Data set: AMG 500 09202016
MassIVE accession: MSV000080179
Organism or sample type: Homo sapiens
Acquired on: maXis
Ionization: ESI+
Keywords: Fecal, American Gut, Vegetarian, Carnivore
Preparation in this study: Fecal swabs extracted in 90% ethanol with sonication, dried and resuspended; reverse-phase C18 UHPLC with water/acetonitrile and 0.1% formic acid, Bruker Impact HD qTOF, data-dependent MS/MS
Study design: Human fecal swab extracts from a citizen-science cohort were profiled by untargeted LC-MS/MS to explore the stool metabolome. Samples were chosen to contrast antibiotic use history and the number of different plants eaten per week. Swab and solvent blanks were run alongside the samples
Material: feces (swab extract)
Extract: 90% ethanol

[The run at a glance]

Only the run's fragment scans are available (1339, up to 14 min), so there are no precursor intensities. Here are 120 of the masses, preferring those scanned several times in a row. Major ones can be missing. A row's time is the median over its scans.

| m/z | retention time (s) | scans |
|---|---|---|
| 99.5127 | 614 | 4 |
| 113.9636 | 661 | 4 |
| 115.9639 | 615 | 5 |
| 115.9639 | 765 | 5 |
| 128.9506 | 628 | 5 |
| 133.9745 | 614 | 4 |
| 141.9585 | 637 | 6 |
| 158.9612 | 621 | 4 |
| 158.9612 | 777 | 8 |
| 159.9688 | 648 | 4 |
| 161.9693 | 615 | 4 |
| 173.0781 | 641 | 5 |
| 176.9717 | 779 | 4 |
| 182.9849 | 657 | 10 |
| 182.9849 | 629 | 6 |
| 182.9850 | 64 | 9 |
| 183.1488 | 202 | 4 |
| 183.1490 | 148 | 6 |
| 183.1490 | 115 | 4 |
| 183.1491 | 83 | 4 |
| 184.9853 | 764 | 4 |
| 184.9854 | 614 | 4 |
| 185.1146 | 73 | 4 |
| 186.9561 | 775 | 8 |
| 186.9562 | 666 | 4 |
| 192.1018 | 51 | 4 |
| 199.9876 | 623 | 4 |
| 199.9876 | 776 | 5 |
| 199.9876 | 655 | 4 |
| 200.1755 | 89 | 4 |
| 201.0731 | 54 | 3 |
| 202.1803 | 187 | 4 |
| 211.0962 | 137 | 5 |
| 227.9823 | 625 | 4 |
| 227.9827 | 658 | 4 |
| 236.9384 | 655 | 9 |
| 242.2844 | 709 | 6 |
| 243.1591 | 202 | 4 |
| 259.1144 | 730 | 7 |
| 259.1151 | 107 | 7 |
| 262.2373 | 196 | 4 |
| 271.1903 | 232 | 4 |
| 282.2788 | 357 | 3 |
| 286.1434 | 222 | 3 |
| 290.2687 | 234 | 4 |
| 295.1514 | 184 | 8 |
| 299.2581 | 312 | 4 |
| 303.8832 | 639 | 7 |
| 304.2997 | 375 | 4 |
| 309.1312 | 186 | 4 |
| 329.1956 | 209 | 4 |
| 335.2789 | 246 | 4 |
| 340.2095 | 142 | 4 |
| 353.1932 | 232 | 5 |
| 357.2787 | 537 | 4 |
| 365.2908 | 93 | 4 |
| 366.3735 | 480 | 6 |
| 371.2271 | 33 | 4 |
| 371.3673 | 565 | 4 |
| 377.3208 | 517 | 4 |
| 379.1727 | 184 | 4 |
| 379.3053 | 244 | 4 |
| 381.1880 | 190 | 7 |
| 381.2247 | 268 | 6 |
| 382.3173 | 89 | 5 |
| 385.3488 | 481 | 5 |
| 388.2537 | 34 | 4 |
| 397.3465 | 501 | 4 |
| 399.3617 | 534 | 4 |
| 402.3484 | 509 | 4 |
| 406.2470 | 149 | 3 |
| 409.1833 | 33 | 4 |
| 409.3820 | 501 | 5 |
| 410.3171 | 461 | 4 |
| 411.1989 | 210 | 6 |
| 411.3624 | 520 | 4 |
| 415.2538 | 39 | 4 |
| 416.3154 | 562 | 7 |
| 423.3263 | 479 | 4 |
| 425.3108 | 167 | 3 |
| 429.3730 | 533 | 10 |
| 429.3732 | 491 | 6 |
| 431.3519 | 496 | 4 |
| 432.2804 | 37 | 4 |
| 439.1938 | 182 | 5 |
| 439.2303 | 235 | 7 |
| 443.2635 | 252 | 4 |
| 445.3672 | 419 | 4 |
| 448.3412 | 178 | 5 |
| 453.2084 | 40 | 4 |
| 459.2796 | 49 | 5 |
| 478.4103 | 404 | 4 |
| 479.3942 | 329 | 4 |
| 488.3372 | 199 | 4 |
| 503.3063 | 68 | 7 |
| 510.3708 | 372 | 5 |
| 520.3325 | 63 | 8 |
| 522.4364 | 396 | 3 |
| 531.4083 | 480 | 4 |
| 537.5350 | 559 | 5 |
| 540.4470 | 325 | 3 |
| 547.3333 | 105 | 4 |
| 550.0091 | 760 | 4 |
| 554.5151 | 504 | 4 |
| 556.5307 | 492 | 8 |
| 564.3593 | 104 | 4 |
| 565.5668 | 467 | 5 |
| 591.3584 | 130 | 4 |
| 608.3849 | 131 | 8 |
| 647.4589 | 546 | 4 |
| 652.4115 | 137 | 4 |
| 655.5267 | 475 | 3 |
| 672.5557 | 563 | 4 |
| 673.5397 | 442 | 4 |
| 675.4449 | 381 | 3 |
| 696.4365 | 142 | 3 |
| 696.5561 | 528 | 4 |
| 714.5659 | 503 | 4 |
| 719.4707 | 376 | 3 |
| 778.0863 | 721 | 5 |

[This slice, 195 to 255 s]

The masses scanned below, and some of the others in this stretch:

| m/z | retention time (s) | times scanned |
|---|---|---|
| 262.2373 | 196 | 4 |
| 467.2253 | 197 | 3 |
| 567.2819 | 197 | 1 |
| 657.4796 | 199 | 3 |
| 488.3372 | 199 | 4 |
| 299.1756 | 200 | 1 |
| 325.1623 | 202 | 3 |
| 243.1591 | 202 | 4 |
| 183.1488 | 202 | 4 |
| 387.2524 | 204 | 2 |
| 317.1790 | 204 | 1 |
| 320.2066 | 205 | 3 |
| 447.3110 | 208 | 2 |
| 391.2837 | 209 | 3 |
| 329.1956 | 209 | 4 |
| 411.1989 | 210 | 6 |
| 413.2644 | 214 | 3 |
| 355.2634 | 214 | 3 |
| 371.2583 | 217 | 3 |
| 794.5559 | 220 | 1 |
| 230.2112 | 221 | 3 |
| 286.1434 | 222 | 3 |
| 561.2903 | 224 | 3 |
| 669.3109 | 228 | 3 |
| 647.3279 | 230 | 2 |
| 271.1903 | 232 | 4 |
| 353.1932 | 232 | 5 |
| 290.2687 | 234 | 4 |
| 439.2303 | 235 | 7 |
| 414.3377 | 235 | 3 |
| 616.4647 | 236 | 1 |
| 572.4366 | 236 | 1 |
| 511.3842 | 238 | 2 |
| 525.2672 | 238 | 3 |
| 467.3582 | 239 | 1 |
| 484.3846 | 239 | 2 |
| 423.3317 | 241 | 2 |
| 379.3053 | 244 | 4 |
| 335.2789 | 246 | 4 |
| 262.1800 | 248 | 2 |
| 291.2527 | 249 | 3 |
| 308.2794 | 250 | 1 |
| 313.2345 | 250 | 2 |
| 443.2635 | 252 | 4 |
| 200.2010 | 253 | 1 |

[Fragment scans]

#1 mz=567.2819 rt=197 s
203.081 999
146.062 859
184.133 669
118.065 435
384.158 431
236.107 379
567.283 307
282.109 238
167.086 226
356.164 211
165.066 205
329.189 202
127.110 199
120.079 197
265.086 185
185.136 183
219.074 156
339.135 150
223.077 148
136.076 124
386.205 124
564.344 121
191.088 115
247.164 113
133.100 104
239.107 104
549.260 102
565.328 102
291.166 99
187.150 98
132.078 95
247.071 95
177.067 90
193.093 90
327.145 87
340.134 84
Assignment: Tentative composition C30H39N4O7+. The call may need more than this one scan. Confidence 0.65.
Peak assignments:
- 567.283 precursor
- 386.205 C18H30N2O7+•
- 356.164 C24H22NO2+
- 329.189 C24H25O+
- 327.145 C17H19N4O3+
- 291.166 C11H23N4O5+
- 282.109 C14H18O6+•
- 265.086 C17H13O3+
- 247.164 C11H23N2O4+
- 247.071 C12H11N2O4+
- 239.107 C16H15O2+
- 236.107 C16H14NO+
- 203.081 C11H11N2O2+
- 193.093 C5H13N4O4+
- 184.133 C10H18NO2+
- 167.086 C13H11+
- 165.066 C8H9N2O2+
- 136.076 C8H10NO+
- 133.100 C10H13+
- 118.065 C8H8N+

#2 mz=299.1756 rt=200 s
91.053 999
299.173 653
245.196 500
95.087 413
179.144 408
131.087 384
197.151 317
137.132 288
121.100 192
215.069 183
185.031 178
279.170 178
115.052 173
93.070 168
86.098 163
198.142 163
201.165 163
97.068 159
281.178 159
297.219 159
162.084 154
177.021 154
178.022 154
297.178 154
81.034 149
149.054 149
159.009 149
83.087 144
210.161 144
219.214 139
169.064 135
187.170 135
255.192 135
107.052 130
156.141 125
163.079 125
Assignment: Tentative composition C18H23N2O2+.

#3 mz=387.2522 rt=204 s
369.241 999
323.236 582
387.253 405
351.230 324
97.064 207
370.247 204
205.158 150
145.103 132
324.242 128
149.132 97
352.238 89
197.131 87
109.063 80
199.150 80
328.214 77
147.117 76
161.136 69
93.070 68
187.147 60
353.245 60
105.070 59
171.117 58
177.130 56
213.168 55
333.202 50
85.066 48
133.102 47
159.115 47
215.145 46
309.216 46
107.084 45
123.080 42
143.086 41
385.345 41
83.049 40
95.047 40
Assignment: Likely formula C24H34O4 ([M+H]+, ion C24H35O4+). Confidence 0.93. Class: Steroids and steroid derivatives.
Structure candidates for C24H34O4 [M+H]+, most likely first:
- 40% 3,12-Dioxochol-4-en-24-oic Acid, CC(CCC(=O)O)C1CCC2C3CCC4=CC(=O)CCC4(C)C3CC(=O)C12C
- 3% CC12CCC(=O)C=C1CCC1C2CCC2(C)C1C1CCC1C2(O)CCC(=O)O
- 57% not listed
Peak assignments:
- 387.253 precursor
- 369.241 C24H33O3+
- 351.230 C24H31O2+
- 323.236 C23H31O+
- 205.158 C14H21O+
- 187.147 C14H19+
- 171.117 C13H15+
- 149.132 C11H17+
- 147.117 C11H15+
- 133.102 C10H13+
- 123.080 C8H11O+
- 105.070 C8H9+
- 97.064 C6H9O+
- 93.070 C7H9+
- 83.049 C5H7O+

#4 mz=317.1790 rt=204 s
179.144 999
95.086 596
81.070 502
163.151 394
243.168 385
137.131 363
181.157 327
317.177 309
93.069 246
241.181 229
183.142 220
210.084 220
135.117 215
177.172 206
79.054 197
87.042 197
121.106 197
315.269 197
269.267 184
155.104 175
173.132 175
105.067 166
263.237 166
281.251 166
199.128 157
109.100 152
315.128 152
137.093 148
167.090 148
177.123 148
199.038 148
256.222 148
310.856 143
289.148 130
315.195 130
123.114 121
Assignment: Mass differences fit C2H4 to 289.148. Fragments with one fitting formula: 173.132 C13H17+, 81.070 C6H9+, 79.054 C6H7+.

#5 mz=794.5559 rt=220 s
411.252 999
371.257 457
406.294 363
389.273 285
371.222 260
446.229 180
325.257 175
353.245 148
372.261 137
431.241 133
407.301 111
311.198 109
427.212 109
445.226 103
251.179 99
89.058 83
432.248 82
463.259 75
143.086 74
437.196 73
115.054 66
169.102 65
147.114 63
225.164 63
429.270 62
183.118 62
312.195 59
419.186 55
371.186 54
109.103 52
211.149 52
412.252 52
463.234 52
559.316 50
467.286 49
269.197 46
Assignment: Tentative composition C48H76NO8+. Another ion of the same compound would help confirm this. Confidence 0.85.
Peak assignments:
- 446.229 C25H34O7+•
- 437.196 C26H29O6+
- 431.241 C25H35O6+
- 427.212 C25H31O6+
- 419.186 C26H27O5+
- 411.252 C26H35O4+
- 407.301 C24H41NO4+•
- 406.294 C24H40NO4+
- 371.257 C24H35O3+
- 371.222 C23H31O4+
- 371.186 C22H27O5+
- 312.195 C20H26NO2+
- 251.179 C19H23+
- 225.164 C17H21+
- 143.086 C11H11+
- 115.054 C9H7+

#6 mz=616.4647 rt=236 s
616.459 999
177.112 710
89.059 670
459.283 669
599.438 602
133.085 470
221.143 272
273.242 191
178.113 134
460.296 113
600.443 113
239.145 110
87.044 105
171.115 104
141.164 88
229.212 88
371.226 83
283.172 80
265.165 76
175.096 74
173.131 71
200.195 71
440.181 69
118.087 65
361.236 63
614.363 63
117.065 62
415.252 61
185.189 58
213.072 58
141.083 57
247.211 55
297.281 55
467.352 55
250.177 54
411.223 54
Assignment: Mass differences fit NH3 to 599.438. Fragments with one fitting formula: 141.164 C10H21+, 133.085 C6H13O3+, 117.065 C4H9N2O2+, 89.059 C4H9O2+, 87.044 C4H7O2+. Often a marker: 133.085 (polyethylene glycol unit), 89.059 (polyethylene glycol unit); isomers are possible.

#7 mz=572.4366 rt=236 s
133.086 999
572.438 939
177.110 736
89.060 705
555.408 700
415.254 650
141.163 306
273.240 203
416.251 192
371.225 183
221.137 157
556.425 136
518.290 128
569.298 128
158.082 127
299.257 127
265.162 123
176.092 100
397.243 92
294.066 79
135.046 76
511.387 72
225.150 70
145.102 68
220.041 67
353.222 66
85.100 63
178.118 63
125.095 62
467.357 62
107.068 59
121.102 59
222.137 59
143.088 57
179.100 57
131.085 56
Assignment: Likely formula C28H58O10 ([M+NH4]+, ion C28H62NO10+). Confidence 0.92.
Structure candidates for C28H58O10 [M+NH4]+, most likely first:
- 38% CCCCCCCCCCOCCOCCOCCOCCOCCOCCOCCOCCOCCO
- 62% not listed
Peak assignments:
- 572.438 precursor
- 555.408 C28H59O10+
- 467.357 C24H51O8+
- 415.254 C18H39O10+
- 299.257 C18H35O3+
- 176.092 C7H14NO4+
- 158.082 C7H12NO3+
- 145.102 C11H13+
- 141.163 C10H21+
- 133.086 C6H13O3+
- 131.085 C10H11+
- 125.095 C8H13O+
- 121.102 C9H13+
- 89.060 C4H9O2+

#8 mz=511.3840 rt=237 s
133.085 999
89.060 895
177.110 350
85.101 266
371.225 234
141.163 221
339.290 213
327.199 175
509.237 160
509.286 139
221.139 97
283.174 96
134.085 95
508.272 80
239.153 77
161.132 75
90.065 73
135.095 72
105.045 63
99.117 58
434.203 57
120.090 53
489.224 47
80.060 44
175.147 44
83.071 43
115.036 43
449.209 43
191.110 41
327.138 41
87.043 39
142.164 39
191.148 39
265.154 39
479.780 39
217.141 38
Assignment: Likely formula C26H54O9 ([M+H]+, ion C26H55O9+). Confidence 0.92. Class: Organooxygen compounds.
Peak assignments:
- 283.174 C12H27O7+
- 221.139 C10H21O5+
- 175.147 C13H19+
- 161.132 C12H17+
- 141.163 C10H21+
- 133.085 C6H13O3+
- 99.117 C7H15+
- 89.060 C4H9O2+
- 85.101 C6H13+

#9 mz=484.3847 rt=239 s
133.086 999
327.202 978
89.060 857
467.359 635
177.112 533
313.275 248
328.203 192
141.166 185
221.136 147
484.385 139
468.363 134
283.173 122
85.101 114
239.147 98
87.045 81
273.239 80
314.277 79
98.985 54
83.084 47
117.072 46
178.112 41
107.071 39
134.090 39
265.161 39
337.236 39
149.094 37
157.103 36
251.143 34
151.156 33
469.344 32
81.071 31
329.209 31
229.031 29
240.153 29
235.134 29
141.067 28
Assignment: [M+NH4]+ of C24H50O8; a weak lead is CCCCCCCCCCOCCOCCOCCOCCOCCOCCOCCO or something close to it. Confidence 0.56. Class: Organooxygen compounds.
Peak assignments:
- 484.385 precursor
- 327.202 C14H31O8+
- 177.112 C8H17O4+
- 133.086 C6H13O3+
- 89.060 C4H9O2+
- 85.101 C6H13+
- 83.084 C6H11+

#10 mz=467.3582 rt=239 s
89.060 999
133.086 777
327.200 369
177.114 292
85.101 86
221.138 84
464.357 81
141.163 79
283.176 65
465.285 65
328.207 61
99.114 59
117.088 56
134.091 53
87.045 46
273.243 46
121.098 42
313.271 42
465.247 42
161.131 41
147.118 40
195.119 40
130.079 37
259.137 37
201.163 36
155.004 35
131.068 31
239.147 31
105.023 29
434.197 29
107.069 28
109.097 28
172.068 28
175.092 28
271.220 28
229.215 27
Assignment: Appears at about the same time as scan 9, and together they fit one molecule, C24H50O8, as [M+NH4]+ there and [M+H]+ here. That would make the ion C24H51O8+.
Structure candidates for C24H50O8 [M+H]+, most likely first:
- 47% CCCCCCCCCCOCCOCCOCCOCCOCCOCCOCCO
- 53% not listed
Peak assignments:
- 327.200 C14H31O8+
- 273.243 C16H33O3+
- 221.138 C10H21O5+
- 141.163 C10H21+
- 133.086 C6H13O3+
- 89.060 C4H9O2+
- 87.045 C4H7O2+
- 85.101 C6H13+

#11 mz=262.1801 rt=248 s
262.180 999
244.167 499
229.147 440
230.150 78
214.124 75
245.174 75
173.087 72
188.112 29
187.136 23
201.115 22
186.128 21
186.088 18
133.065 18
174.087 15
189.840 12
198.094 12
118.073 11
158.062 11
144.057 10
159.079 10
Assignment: Composition C16H24NO2+; not identified further. This scan alone may not settle the call.

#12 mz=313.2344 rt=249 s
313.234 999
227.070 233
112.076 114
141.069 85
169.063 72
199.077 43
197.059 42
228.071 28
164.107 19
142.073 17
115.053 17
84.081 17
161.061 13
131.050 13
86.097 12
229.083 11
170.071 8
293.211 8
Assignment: Composition C16H34NaO4+; not identified further. Another ion of the same compound would help confirm this.

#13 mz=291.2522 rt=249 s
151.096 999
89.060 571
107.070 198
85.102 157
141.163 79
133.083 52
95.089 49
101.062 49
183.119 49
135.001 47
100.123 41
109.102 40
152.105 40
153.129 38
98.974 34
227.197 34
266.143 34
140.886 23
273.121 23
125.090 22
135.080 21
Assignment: Likely formula C16H34O4 ([M+H]+, ion C16H35O4+). Confidence 0.91. Class: Organooxygen compounds. This scan alone may not settle the call.
Structure candidates for C16H34O4 [M+H]+, most likely first:
- 39% 2-[2-(2-decoxyethoxy)ethoxy]ethanol, CCCCCCCCCCOCCOCCOCCO
- 61% not listed
Peak assignments:
- 151.096 C6H15O4+
- 141.163 C10H21+
- 107.070 C4H11O3+

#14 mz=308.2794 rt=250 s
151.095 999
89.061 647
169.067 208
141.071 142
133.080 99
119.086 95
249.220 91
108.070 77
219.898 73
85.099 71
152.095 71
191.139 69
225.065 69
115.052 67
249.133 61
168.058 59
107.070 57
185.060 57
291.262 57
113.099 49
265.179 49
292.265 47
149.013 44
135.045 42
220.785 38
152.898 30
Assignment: Appears at about the same time as scan 13, and together they fit one molecule, C16H34O4, as [M+H]+ there and [M+NH4]+ here. So this ion is probably C16H38NO4+.

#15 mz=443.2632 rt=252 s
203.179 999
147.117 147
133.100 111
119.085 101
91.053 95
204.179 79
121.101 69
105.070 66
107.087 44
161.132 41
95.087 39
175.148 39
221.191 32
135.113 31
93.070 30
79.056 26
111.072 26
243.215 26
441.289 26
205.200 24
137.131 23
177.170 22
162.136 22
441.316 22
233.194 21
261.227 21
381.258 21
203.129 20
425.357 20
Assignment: Tentative composition C23H39O8+. Confidence 0.56.
Structure candidates for C23H38O8 [M+H]+, most likely first:
- 11% Cochliobolin E, CC(=O)OCC1C2C(COC3OC(CO)C(O)C(O)C3O)=C(C)C1(C)CCC2C(C)C
- 89% not listed
Peak assignments:
- 203.179 C15H23+
- 161.132 C12H17+
- 147.117 C11H15+
- 121.101 C9H13+
- 119.085 C9H11+
- 105.070 C8H9+
- 91.053 C7H7+

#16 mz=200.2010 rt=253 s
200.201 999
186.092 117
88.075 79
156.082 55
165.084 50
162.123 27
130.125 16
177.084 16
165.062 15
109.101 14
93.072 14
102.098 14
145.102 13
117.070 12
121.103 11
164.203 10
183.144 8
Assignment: Likely formula C12H25NO ([M+H]+, ion C12H26NO+).

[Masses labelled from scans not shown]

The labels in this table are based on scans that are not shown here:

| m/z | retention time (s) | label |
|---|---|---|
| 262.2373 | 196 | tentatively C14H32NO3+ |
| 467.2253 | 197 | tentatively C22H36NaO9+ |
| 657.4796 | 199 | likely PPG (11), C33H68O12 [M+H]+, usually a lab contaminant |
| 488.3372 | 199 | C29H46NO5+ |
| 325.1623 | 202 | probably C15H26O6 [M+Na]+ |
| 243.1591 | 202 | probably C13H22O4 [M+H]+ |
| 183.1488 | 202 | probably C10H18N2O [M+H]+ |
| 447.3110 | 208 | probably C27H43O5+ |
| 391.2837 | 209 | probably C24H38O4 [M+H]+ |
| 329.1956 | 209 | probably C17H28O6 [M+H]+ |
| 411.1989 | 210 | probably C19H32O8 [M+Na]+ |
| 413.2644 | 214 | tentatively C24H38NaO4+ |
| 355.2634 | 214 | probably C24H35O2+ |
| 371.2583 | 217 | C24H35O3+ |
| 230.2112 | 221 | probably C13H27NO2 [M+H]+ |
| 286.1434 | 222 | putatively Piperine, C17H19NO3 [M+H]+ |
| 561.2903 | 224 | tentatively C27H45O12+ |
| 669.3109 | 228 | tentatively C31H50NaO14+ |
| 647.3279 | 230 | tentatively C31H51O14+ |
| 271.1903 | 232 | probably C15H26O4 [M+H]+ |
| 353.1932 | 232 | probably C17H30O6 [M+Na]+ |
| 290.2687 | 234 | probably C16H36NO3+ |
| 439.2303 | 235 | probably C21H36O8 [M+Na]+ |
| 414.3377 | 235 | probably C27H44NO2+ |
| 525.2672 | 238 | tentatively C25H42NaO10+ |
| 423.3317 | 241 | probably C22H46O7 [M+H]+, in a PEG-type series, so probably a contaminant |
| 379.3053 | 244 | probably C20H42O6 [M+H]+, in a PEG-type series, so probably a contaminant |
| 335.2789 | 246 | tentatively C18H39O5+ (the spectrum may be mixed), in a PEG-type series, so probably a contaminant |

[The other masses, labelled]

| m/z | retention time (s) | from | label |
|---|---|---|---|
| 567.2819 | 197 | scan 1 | tentatively C30H39N4O7+ |
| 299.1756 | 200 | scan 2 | tentatively C18H23N2O2+ |
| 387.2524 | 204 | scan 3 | probably C24H34O4 [M+H]+ |
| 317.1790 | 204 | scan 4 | unknown |
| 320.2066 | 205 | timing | probably [M+NH4]+ of the molecule that gives 325.1623 (C15H26O6) |
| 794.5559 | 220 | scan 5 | tentatively C48H76NO8+ |
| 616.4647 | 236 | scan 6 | unknown |
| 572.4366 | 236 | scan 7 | probably C28H58O10 [M+NH4]+ |
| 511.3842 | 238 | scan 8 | probably C26H54O9 [M+H]+, in a PEG-type series, so probably a contaminant |
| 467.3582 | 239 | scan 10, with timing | probably [M+H]+ of the molecule that gives 484.3846 (tentatively CCCCCCCCCCOCCOCCOCCOCCOCCOCCOCCO or an isomer), usually a lab contaminant |
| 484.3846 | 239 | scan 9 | tentatively CCCCCCCCCCOCCOCCOCCOCCOCCOCCOCCO or an isomer, C24H50O8 [M+NH4]+, usually a lab contaminant |
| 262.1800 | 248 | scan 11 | probably C16H24NO2+ |
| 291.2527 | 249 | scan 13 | probably C16H34O4 [M+H]+, in a PEG-type series, so probably a contaminant |
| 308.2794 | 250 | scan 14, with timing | probably [M+NH4]+ of the molecule that gives 291.2527 (C16H34O4), in a PEG-type series, so probably a contaminant |
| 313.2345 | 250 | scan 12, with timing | probably [M+Na]+ of the molecule that gives 291.2527 (C16H34O4), in a PEG-type series, so probably a contaminant |
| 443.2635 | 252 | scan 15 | tentatively C23H39O8+ |
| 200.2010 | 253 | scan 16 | probably C12H25NO [M+H]+ |

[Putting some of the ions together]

- At 202 s, 2 masses probably come from one molecule, C15H26O6: 325.1623 [M+Na]+ and 320.2066 [M+NH4]+.
- At 239 s, 2 masses probably come from one molecule, tentatively CCCCCCCCCCOCCOCCOCCOCCOCCOCCOCCO or an isomer (C24H50O8), usually a lab contaminant: 484.3846 [M+NH4]+ and 467.3582 [M+H]+.
- At 249 s, 3 masses probably come from one molecule, C16H34O4, in a PEG-type series, so probably a contaminant: 291.2527 [M+H]+, 313.2345 [M+Na]+ and 308.2794 [M+NH4]+.